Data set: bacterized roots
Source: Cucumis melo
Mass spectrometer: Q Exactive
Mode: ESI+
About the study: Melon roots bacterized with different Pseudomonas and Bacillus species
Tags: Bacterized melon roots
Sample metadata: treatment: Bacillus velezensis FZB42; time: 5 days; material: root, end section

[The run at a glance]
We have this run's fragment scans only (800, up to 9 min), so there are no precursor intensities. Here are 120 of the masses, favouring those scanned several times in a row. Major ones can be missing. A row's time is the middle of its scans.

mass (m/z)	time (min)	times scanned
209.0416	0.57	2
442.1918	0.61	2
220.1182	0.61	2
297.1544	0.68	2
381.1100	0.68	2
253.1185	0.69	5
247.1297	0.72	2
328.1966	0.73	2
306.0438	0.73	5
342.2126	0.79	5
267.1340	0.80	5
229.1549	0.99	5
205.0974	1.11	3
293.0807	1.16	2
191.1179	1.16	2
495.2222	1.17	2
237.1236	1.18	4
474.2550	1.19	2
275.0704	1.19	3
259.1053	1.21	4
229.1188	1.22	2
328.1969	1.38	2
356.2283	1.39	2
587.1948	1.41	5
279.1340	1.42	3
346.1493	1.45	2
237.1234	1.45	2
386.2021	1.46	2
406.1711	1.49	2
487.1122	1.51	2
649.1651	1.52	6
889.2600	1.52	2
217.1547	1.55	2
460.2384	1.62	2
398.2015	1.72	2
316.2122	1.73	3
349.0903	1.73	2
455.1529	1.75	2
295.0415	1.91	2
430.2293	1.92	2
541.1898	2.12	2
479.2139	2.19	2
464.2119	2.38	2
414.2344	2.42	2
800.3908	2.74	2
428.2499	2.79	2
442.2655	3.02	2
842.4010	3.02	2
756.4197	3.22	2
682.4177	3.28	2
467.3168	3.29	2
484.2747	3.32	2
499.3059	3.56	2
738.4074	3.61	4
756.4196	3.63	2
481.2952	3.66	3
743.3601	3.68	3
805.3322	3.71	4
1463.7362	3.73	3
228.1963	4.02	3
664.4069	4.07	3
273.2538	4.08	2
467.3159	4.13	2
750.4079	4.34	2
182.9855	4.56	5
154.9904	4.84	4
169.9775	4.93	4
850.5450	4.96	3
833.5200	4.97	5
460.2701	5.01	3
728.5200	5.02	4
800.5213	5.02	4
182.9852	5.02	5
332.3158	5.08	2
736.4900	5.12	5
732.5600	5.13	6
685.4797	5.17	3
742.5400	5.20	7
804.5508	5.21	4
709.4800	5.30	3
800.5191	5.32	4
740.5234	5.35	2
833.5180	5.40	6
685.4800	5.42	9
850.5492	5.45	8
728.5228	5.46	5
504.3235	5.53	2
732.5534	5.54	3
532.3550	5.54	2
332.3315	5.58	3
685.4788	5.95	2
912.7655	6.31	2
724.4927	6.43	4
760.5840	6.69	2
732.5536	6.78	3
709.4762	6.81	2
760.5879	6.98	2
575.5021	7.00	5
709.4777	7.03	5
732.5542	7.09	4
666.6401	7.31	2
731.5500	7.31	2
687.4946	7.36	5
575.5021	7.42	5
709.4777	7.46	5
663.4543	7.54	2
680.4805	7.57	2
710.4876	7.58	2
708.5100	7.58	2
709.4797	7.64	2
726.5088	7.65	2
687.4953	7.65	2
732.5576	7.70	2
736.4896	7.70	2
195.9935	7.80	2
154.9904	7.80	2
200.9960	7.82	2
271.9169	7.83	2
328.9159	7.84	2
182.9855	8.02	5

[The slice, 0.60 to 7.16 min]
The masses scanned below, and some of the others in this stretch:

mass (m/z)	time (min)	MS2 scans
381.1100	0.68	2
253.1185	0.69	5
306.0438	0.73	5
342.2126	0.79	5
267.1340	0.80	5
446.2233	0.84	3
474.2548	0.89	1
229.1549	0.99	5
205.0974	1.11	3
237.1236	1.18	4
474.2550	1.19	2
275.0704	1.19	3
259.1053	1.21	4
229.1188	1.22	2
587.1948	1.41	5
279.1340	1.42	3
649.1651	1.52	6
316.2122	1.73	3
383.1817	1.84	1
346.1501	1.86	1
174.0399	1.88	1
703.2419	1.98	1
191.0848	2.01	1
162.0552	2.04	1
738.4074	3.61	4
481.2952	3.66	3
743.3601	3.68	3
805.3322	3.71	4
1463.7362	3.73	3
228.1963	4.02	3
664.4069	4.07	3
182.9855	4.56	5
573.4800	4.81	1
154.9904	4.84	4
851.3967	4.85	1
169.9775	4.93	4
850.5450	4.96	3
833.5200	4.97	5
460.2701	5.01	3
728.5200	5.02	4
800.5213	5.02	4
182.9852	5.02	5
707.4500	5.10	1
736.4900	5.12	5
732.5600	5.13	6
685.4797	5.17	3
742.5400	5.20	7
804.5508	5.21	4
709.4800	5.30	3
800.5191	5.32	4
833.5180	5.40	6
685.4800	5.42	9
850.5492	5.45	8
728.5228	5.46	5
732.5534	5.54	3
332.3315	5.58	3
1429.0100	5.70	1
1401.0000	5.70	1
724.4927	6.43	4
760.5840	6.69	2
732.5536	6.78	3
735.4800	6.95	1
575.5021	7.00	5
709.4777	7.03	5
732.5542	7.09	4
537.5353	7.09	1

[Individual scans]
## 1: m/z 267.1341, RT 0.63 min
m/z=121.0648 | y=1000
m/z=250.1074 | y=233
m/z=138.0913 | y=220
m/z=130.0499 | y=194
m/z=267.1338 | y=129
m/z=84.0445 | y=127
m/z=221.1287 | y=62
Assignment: [M+H]+ of C13H18N2O4, probably gamma-glutamyltyramine, NC(CCC(=O)NCCc1ccc(O)cc1)C(=O)O. (p = 0.72). Class: Carboxylic acids and derivatives.
Assigned peaks: 84.0445 = C4H6NO+; 121.0648 = C8H9O+ (piece *CCc1ccc(O)cc1); 130.0499 = C5H8NO3+ (piece *C(=O)CCC(N)C(=O)O); 138.0913 = C8H12NO+ (piece *NCCc1ccc(O)cc1); 221.1287 = C12H17N2O2+ (loss of CH2O2); 250.1074 = C13H16NO4+ (loss of NH3); 267.1338 = C13H19N2O4+ (precursor)
Structure candidates for C13H18N2O4 [M+H]+, most likely first: gamma-glutamyltyramine, NC(CCC(=O)NCCc1ccc(O)cc1)C(=O)O (0.72); NC(=O)CCC(NCCc1ccc(O)cc1)C(=O)O (0.03); none of these (0.25)

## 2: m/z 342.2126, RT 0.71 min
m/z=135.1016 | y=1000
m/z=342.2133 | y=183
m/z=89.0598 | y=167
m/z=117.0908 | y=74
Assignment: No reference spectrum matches. Formula candidates: C14H32NO8+, score 0.84. The first would be C14H28O8 as [M+NH4]+. Assuming C14H32NO8+: fragments: 135.1016 C6H15O3+, 117.0908 C6H13O2+, 89.0598 C4H9O2+.

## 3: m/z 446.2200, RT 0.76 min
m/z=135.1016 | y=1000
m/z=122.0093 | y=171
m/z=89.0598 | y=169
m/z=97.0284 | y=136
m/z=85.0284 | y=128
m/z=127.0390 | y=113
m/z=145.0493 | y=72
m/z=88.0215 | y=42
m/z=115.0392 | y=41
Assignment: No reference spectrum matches. Formula candidates: C21H36NO7S+, score 0.18. By mass alone: 145.0493 C6H9O4+, 135.1016 C6H15O3+, 127.0390 C6H7O3+, 97.0284 C5H5O2+, 89.0598 C4H9O2+, 85.0284 C4H5O2+.

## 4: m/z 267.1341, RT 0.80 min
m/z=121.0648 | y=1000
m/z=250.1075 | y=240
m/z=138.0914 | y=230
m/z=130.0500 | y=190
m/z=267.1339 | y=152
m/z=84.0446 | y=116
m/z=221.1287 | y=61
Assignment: [M+H]+ of C13H18N2O4, probably gamma-glutamyltyramine, NC(CCC(=O)NCCc1ccc(O)cc1)C(=O)O. (p = 0.72). Class: Carboxylic acids and derivatives.
Assigned peaks: 84.0446 = C4H6NO+; 121.0648 = C8H9O+ (piece *CCc1ccc(O)cc1); 130.0500 = C5H8NO3+ (piece *C(=O)CCC(N)C(=O)O); 138.0914 = C8H12NO+ (piece *NCCc1ccc(O)cc1); 221.1287 = C12H17N2O2+ (loss of CH2O2); 250.1075 = C13H16NO4+ (loss of NH3); 267.1339 = C13H19N2O4+ (precursor)
Structure candidates for C13H18N2O4 [M+H]+, most likely first: gamma-glutamyltyramine, NC(CCC(=O)NCCc1ccc(O)cc1)C(=O)O (0.72); NC(=O)CCC(NCCc1ccc(O)cc1)C(=O)O (0.03); none of these (0.25)

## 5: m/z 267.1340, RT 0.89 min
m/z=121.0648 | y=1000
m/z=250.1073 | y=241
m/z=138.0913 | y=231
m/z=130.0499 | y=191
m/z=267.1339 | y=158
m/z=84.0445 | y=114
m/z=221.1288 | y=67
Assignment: [M+H]+ of C13H18N2O4, probably gamma-glutamyltyramine, NC(CCC(=O)NCCc1ccc(O)cc1)C(=O)O. (p = 0.72). Class: Carboxylic acids and derivatives.
Assigned peaks: 84.0445 = C4H6NO+; 121.0648 = C8H9O+ (piece *CCc1ccc(O)cc1); 130.0499 = C5H8NO3+ (piece *C(=O)CCC(N)C(=O)O); 138.0913 = C8H12NO+ (piece *NCCc1ccc(O)cc1); 221.1288 = C12H17N2O2+ (loss of CH2O2); 250.1073 = C13H16NO4+ (loss of NH3); 267.1339 = C13H19N2O4+ (precursor)
Structure candidates for C13H18N2O4 [M+H]+, most likely first: gamma-glutamyltyramine, NC(CCC(=O)NCCc1ccc(O)cc1)C(=O)O (0.72); NC(=O)CCC(NCCc1ccc(O)cc1)C(=O)O (0.03); none of these (0.25)

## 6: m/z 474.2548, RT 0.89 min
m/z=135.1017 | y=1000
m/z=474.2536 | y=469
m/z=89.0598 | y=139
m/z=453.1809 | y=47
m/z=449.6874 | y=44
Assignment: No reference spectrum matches. Formula candidates: C19H40NO12+, score 0.63. Assuming C19H40NO12+: assigned ions: 135.1017 C6H15O3+, 89.0598 C4H9O2+.

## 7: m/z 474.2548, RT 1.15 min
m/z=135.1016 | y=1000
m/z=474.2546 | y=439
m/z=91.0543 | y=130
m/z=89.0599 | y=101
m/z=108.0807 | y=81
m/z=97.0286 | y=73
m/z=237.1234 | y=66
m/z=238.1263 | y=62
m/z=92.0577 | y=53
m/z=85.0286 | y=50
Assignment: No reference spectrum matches. No formula scored well. By mass alone: 135.1016 C6H15O3+, 108.0807 C7H10N+, 97.0286 C5H5O2+, 91.0543 C7H7+, 89.0599 C4H9O2+, 85.0286 C4H5O2+.

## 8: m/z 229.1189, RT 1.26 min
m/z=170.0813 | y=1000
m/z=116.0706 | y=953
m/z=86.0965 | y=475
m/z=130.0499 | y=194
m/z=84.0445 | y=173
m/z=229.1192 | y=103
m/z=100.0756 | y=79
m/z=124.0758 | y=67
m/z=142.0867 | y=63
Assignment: Ion C10H17N2O4+, likely [M+H]+ of C10H16N2O4; structure open. (p = 0.86). Class: Carboxylic acids and derivatives.
Assigned peaks: 84.0445 = C4H6NO+; 86.0965 = C5H12N+; 100.0756 = C5H10NO+; 116.0706 = C5H10NO2+; 124.0758 = C7H10NO+; 130.0499 = C5H8NO3+ (loss of C5H9NO); 142.0867 = C7H12NO2+ (loss of C3H5NO2); 170.0813 = C8H12NO3+ (loss of C2H5NO); 229.1192 = C10H17N2O4+ (precursor)

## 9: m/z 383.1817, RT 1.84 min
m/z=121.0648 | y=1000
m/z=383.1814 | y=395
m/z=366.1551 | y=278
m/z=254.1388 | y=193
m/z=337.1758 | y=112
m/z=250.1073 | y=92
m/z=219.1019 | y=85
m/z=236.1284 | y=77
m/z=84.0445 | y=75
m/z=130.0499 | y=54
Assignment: Ion C18H27N2O7+, likely [M+H]+ of C18H26N2O7; structure open. (p = 0.87). Class: Carboxylic acids and derivatives.
Assigned peaks: 84.0445 = C4H6NO+; 121.0648 = C8H9O+; 130.0499 = C5H8NO3+; 219.1019 = C13H15O3+; 236.1284 = C13H18NO3+; 250.1073 = C13H16NO4+; 254.1388 = C13H20NO4+; 337.1758 = C17H25N2O5+ (loss of CH2O2); 366.1551 = C18H24NO7+ (loss of NH3); 383.1814 = C18H27N2O7+ (precursor)

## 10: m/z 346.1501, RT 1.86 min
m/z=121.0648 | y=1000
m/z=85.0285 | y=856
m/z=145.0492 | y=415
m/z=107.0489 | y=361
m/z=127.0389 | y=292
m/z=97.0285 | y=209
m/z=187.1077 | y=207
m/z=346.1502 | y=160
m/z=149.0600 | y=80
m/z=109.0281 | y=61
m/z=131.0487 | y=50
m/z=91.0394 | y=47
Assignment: Ion C15H24NO8+, likely [M+NH4]+ of C15H20O8; structure open. (p = 0.99).
Assigned peaks: 85.0285 = C4H5O2+; 91.0394 = C3H7O3+; 97.0285 = C5H5O2+; 107.0489 = C7H7O+; 109.0281 = C6H5O2+; 121.0648 = C8H9O+; 127.0389 = C6H7O3+; 131.0487 = C9H7O+; 145.0492 = C6H9O4+; 149.0600 = C9H9O2+; 346.1502 = C15H24NO8+ (precursor)

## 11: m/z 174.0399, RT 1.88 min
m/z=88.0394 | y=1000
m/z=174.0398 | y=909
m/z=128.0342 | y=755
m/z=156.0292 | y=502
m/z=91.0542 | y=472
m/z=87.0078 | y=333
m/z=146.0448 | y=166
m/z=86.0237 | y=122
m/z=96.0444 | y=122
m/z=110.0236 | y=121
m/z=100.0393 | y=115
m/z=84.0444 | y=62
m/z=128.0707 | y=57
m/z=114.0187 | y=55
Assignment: Composition C6H8NO5+; not identified further. (p = 1.00).
Assigned peaks: 84.0444 = C4H6NO+ (loss of C2H2O4); 86.0237 = C3H4NO2+ (loss of C3H4O3); 87.0078 = C3H3O3+ (loss of C3H5NO2); 88.0394 = C3H6NO2+ (loss of C3H2O3); 96.0444 = C5H6NO+ (loss of CH2O4); 100.0393 = C4H6NO2+ (loss of C2H2O3); 110.0236 = C5H4NO2+ (loss of CH2O2 + H2O); 114.0187 = C4H4NO3+ (loss of C2H4O2); 128.0342 = C5H6NO3+ (loss of CH2O2); 146.0448 = C5H8NO4+ (loss of CO); 156.0292 = C6H6NO4+ (loss of H2O); 174.0398 = C6H8NO5+ (precursor)

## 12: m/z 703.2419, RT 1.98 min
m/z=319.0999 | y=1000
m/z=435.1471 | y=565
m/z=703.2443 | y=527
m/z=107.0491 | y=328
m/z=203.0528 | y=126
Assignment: Ion C29H44NaO18+, likely [M+Na]+ of C29H44O18; structure open. (p = 0.96).
Assigned peaks: 107.0491 = C7H7O+; 203.0528 = C6H12NaO6+; 319.0999 = C11H20NaO9+; 435.1471 = C16H28NaO12+; 703.2443 = C29H44NaO18+ (precursor)

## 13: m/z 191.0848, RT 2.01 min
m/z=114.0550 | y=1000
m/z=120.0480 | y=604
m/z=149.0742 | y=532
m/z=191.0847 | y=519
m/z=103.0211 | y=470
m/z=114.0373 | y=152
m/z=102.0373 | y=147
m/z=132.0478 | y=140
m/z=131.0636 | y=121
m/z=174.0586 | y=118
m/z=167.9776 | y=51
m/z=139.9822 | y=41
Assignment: Ion C7H15N2O2S+, likely [M+H]+ of C7H14N2O2S; structure open. (p = 0.90). Class: Carboxylic acids and derivatives.
Assigned peaks: 102.0373 = C4H8NS+ (loss of C3H7NO2); 103.0211 = C4H7OS+ (loss of C3H8N2O); 114.0373 = C5H8NS+ (loss of C2H7NO2); 114.0550 = C5H8NO2+ (loss of C2H7NS); 120.0480 = C4H10NOS+ (loss of C3H5NO); 131.0636 = C5H11N2S+ (loss of C2H4O2); 132.0478 = C5H10NOS+ (loss of C2H5NO); 149.0742 = C5H13N2OS+ (loss of C2H2O); 174.0586 = C7H12NO2S+ (loss of NH3); 191.0847 = C7H15N2O2S+ (precursor)
Structure candidates for C7H14N2O2S [M+H]+, most likely first: S-[2-(3-aminopropanoylamino)ethyl] ethanethioate, CC(=O)SCCNC(=O)CCN (0.38); CC(=O)NCCC(=O)SCCN (in silico) (0.04); none of these (0.58)

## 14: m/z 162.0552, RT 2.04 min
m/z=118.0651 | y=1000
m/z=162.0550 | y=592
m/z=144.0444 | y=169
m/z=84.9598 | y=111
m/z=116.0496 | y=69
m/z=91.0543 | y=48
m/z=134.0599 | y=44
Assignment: Neutral formula C9H7NO2 ([M+H]+); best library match Indole-3-carboxylic acid, SMILES C(=O)(O)c1c[nH]c2ccccc12. Class: Indoles and derivatives.
Assigned peaks: 91.0543 = C7H7+ (loss of C2HNO2); 116.0496 = C8H6N+ (loss of CH2O2); 118.0651 = C8H8N+ (loss of CO2); 134.0599 = C8H8NO+ (loss of CO); 144.0444 = C9H6NO+ (loss of H2O); 162.0550 = C9H8NO2+ (precursor)

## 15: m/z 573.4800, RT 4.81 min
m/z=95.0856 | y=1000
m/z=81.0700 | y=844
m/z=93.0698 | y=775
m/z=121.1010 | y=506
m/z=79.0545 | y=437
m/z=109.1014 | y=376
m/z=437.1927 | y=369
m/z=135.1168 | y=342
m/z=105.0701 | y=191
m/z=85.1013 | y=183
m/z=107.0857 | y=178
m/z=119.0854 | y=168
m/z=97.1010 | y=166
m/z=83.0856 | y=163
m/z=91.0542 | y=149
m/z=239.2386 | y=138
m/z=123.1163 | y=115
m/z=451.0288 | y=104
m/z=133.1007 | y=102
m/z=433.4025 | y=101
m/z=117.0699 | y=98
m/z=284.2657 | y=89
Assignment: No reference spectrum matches. Formula candidates: C37H66O2P+, score 0.10. By mass alone: 135.1168 C10H15+, 121.1010 C9H13+, 119.0854 C9H11+, 117.0699 C9H9+, 109.1014 C8H13+, 107.0857 C8H11+, 105.0701 C8H9+, 97.1010 C7H13+, 95.0856 C7H11+, 93.0698 C7H9+, 91.0542 C7H7+, 85.1013 C6H13+, 83.0856 C6H11+, 81.0700 C6H9+, 79.0545 C6H7+.

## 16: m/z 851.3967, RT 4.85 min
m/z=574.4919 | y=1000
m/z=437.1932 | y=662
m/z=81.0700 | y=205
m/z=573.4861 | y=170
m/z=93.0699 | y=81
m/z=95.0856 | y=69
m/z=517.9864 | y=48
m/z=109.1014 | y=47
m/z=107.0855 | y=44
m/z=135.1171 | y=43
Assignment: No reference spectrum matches. No formula scored well. By mass alone: 95.0856 C7H11+, 93.0699 C7H9+, 81.0700 C6H9+.

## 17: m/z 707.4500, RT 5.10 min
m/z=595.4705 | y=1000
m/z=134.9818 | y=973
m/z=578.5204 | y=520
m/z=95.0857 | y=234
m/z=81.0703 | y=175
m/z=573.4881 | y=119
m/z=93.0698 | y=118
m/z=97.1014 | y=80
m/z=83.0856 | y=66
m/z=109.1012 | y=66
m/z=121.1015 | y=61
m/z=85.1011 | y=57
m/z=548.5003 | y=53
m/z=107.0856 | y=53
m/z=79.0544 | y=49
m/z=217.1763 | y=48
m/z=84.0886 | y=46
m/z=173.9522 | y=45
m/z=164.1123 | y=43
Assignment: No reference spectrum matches. No formula scored well. By mass alone: 121.1015 C9H13+, 109.1012 C8H13+, 107.0856 C8H11+, 97.1014 C7H13+, 95.0857 C7H11+, 93.0698 C7H9+, 85.1011 C6H13+, 83.0856 C6H11+, 81.0703 C6H9+.

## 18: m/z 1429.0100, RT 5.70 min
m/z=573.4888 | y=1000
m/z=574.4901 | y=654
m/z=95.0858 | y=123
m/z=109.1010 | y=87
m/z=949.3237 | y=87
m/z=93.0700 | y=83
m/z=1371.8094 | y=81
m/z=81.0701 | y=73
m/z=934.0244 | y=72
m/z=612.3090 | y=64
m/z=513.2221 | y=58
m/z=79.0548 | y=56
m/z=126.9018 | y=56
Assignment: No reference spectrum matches. No formula scored well. By mass alone: 109.1010 C8H13+, 95.0858 C7H11+, 93.0700 C7H9+, 81.0701 C6H9+.

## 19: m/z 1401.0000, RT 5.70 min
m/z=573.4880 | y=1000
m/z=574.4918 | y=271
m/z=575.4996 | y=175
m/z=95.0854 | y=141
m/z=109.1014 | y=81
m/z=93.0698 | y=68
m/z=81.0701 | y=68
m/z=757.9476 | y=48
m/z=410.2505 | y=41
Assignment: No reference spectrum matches. No formula scored well. By mass alone: 109.1014 C8H13+, 95.0854 C7H11+, 93.0698 C7H9+, 81.0701 C6H9+.

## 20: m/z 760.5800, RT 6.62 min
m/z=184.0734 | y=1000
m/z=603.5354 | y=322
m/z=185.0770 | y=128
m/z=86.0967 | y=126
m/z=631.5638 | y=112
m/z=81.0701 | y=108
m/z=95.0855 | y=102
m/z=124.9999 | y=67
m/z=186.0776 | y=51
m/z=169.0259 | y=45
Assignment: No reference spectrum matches. No formula scored well. By mass alone: 95.0855 C7H11+, 86.0967 C5H12N+, 81.0701 C6H9+.

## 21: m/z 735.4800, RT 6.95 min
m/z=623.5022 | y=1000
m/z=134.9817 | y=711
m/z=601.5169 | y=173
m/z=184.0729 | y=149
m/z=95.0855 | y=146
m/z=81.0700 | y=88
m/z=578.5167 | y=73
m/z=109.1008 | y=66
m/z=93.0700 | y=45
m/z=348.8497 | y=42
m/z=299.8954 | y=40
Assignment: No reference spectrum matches. No formula scored well. By mass alone: 109.1008 C8H13+, 95.0855 C7H11+, 81.0700 C6H9+.

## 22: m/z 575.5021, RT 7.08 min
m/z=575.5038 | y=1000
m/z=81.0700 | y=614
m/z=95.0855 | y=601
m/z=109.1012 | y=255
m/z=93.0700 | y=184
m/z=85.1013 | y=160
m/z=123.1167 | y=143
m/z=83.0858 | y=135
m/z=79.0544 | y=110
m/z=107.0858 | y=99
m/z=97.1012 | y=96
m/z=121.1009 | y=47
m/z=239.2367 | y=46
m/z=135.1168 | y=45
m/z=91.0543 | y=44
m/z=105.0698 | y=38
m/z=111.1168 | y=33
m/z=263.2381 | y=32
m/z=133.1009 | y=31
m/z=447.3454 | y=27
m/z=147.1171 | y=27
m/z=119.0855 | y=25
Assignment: Ion C37H67O4+, likely [M+H-H2O]+ of C37H68O5; structure open. This scan alone may not settle the call. (p = 0.72).
Assigned peaks: 79.0544 = C6H7+; 81.0700 = C6H9+; 83.0858 = C6H11+; 85.1013 = C6H13+; 91.0543 = C7H7+; 93.0700 = C7H9+; 95.0855 = C7H11+; 97.1012 = C7H13+; 105.0698 = C8H9+; 107.0858 = C8H11+; 109.1012 = C8H13+; 111.1168 = C8H15+; 119.0855 = C9H11+; 121.1009 = C9H13+; 123.1167 = C9H15+; 133.1009 = C10H13+; 135.1168 = C10H15+; 147.1171 = C11H15+; 239.2367 = C16H31O+; 575.5038 = C37H67O4+ (precursor)

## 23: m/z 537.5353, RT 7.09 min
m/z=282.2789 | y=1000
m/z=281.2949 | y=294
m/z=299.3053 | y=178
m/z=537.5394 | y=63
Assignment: Likely N-[2-(hexadecanoylamino)ethyl]hexadecanamide, CCCCCCCCCCCCCCCC(=O)NCCNC(=O)CCCCCCCCCCCCCCC or a close isomer (C34H68N2O2, [M+H]+). (p = 0.73). Class: Fatty Acyls.
Assigned peaks: 281.2949 = C18H37N2+; 282.2789 = C18H36NO+; 299.3053 = C18H39N2O+; 537.5394 = C34H69N2O2+ (precursor)

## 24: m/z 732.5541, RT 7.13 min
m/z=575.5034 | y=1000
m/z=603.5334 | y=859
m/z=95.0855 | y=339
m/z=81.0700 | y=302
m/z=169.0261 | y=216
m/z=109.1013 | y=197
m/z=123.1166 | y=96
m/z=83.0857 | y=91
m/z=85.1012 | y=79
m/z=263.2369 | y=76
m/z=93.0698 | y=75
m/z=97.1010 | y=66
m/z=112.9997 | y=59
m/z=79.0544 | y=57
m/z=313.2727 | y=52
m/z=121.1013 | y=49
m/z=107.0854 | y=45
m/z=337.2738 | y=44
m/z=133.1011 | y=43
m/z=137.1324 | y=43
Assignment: Ion C40H79NO8P+, likely [M+NH4]+ of C40H75O8P; structure open. (p = 0.98). Class: Glycerophospholipids.
Assigned peaks: 79.0544 = C6H7+; 81.0700 = C6H9+; 83.0857 = C6H11+; 85.1012 = C6H13+; 93.0698 = C7H9+; 95.0855 = C7H11+; 97.1010 = C7H13+; 107.0854 = C8H11+; 109.1013 = C8H13+; 112.9997 = CH6O4P+; 121.1013 = C9H13+; 123.1166 = C9H15+; 133.1011 = C10H13+; 137.1324 = C10H17+; 169.0261 = C4H10O5P+; 263.2369 = C18H31O+; 337.2738 = C21H37O3+; 575.5034 = C37H67O4+; 603.5334 = C39H71O4+

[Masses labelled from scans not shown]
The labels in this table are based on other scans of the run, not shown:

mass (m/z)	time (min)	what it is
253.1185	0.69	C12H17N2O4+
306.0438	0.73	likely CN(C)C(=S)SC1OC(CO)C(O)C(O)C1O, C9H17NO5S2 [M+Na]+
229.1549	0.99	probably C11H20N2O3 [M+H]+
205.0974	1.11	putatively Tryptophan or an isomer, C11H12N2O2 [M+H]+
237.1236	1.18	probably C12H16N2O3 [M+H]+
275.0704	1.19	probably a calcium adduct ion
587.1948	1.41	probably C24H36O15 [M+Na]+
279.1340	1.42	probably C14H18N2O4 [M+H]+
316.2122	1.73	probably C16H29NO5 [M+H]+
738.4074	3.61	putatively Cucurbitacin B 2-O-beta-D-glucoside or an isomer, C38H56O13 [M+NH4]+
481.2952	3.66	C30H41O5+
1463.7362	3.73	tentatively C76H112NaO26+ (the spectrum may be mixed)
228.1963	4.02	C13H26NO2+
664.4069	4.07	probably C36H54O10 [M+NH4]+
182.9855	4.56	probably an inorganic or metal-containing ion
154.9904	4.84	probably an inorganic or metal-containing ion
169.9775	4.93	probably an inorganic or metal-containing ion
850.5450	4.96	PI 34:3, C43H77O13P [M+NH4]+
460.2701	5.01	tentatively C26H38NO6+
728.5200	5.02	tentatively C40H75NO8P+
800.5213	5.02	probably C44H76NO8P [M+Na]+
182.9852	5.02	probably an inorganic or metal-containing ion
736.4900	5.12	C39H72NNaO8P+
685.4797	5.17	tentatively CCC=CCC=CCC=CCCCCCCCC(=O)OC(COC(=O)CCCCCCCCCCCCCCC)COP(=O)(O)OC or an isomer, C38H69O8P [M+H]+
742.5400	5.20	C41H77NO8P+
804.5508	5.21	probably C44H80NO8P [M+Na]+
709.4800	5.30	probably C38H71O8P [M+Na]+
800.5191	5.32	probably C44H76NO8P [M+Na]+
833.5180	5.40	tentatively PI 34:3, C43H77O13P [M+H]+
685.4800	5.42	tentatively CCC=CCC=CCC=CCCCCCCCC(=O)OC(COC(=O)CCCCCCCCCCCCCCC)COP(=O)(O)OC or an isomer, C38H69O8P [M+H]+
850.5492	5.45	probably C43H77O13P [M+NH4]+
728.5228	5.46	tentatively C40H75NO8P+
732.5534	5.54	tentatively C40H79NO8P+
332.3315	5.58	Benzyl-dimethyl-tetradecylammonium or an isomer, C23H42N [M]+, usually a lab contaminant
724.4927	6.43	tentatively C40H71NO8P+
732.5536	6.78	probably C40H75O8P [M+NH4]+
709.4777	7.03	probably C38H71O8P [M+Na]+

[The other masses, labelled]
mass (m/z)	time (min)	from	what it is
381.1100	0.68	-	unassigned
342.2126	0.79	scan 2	unassigned
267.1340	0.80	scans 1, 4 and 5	likely gamma-glutamyltyramine, C13H18N2O4 [M+H]+
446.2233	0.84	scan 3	unassigned
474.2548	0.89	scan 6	unassigned
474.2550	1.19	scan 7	unassigned
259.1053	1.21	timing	probably [M+Na]+ of the molecule that gives 237.1236 (C12H16N2O3)
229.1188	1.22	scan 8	probably C10H16N2O4 [M+H]+
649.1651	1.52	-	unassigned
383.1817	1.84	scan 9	probably C18H26N2O7 [M+H]+
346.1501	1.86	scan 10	probably C15H20O8 [M+NH4]+
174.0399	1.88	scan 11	C6H8NO5+
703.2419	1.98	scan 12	probably C29H44O18 [M+Na]+
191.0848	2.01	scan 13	probably C7H14N2O2S [M+H]+
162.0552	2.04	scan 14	putatively Indole-3-carboxylic acid, C9H7NO2 [M+H]+
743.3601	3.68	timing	probably [M+Na]+ of the molecule that gives 738.4074 (putatively Cucurbitacin B 2-O-beta-D-glucoside or an isomer)
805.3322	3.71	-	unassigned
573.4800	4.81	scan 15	unassigned
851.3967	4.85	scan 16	unassigned
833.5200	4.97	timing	probably [M+H]+ of the molecule that gives 850.5450 (PI 34:3)
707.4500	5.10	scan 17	unassigned
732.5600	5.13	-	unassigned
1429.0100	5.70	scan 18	unassigned
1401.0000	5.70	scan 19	unassigned
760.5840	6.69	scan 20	unassigned
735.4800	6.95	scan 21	unassigned
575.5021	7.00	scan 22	probably C37H68O5 [M+H-H2O]+
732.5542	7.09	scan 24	probably C40H75O8P [M+NH4]+
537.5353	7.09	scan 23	likely N-[2-(hexadecanoylamino)ethyl]hexadecanamide or an isomer, C34H68N2O2 [M+H]+, usually a lab contaminant

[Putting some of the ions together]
- At 1.18 min, 2 masses probably come from one molecule, C12H16N2O3: 237.1236 [M+H]+ and 259.1053 [M+Na]+.
- At 3.61 min, 2 masses probably come from one molecule, putatively Cucurbitacin B 2-O-beta-D-glucoside or an isomer (C38H56O13): 738.4074 [M+NH4]+ and 743.3601 [M+Na]+.
- At 4.96 min, 2 masses probably come from one molecule, PI 34:3 (C43H77O13P): 850.5450 [M+NH4]+ and 833.5200 [M+H]+.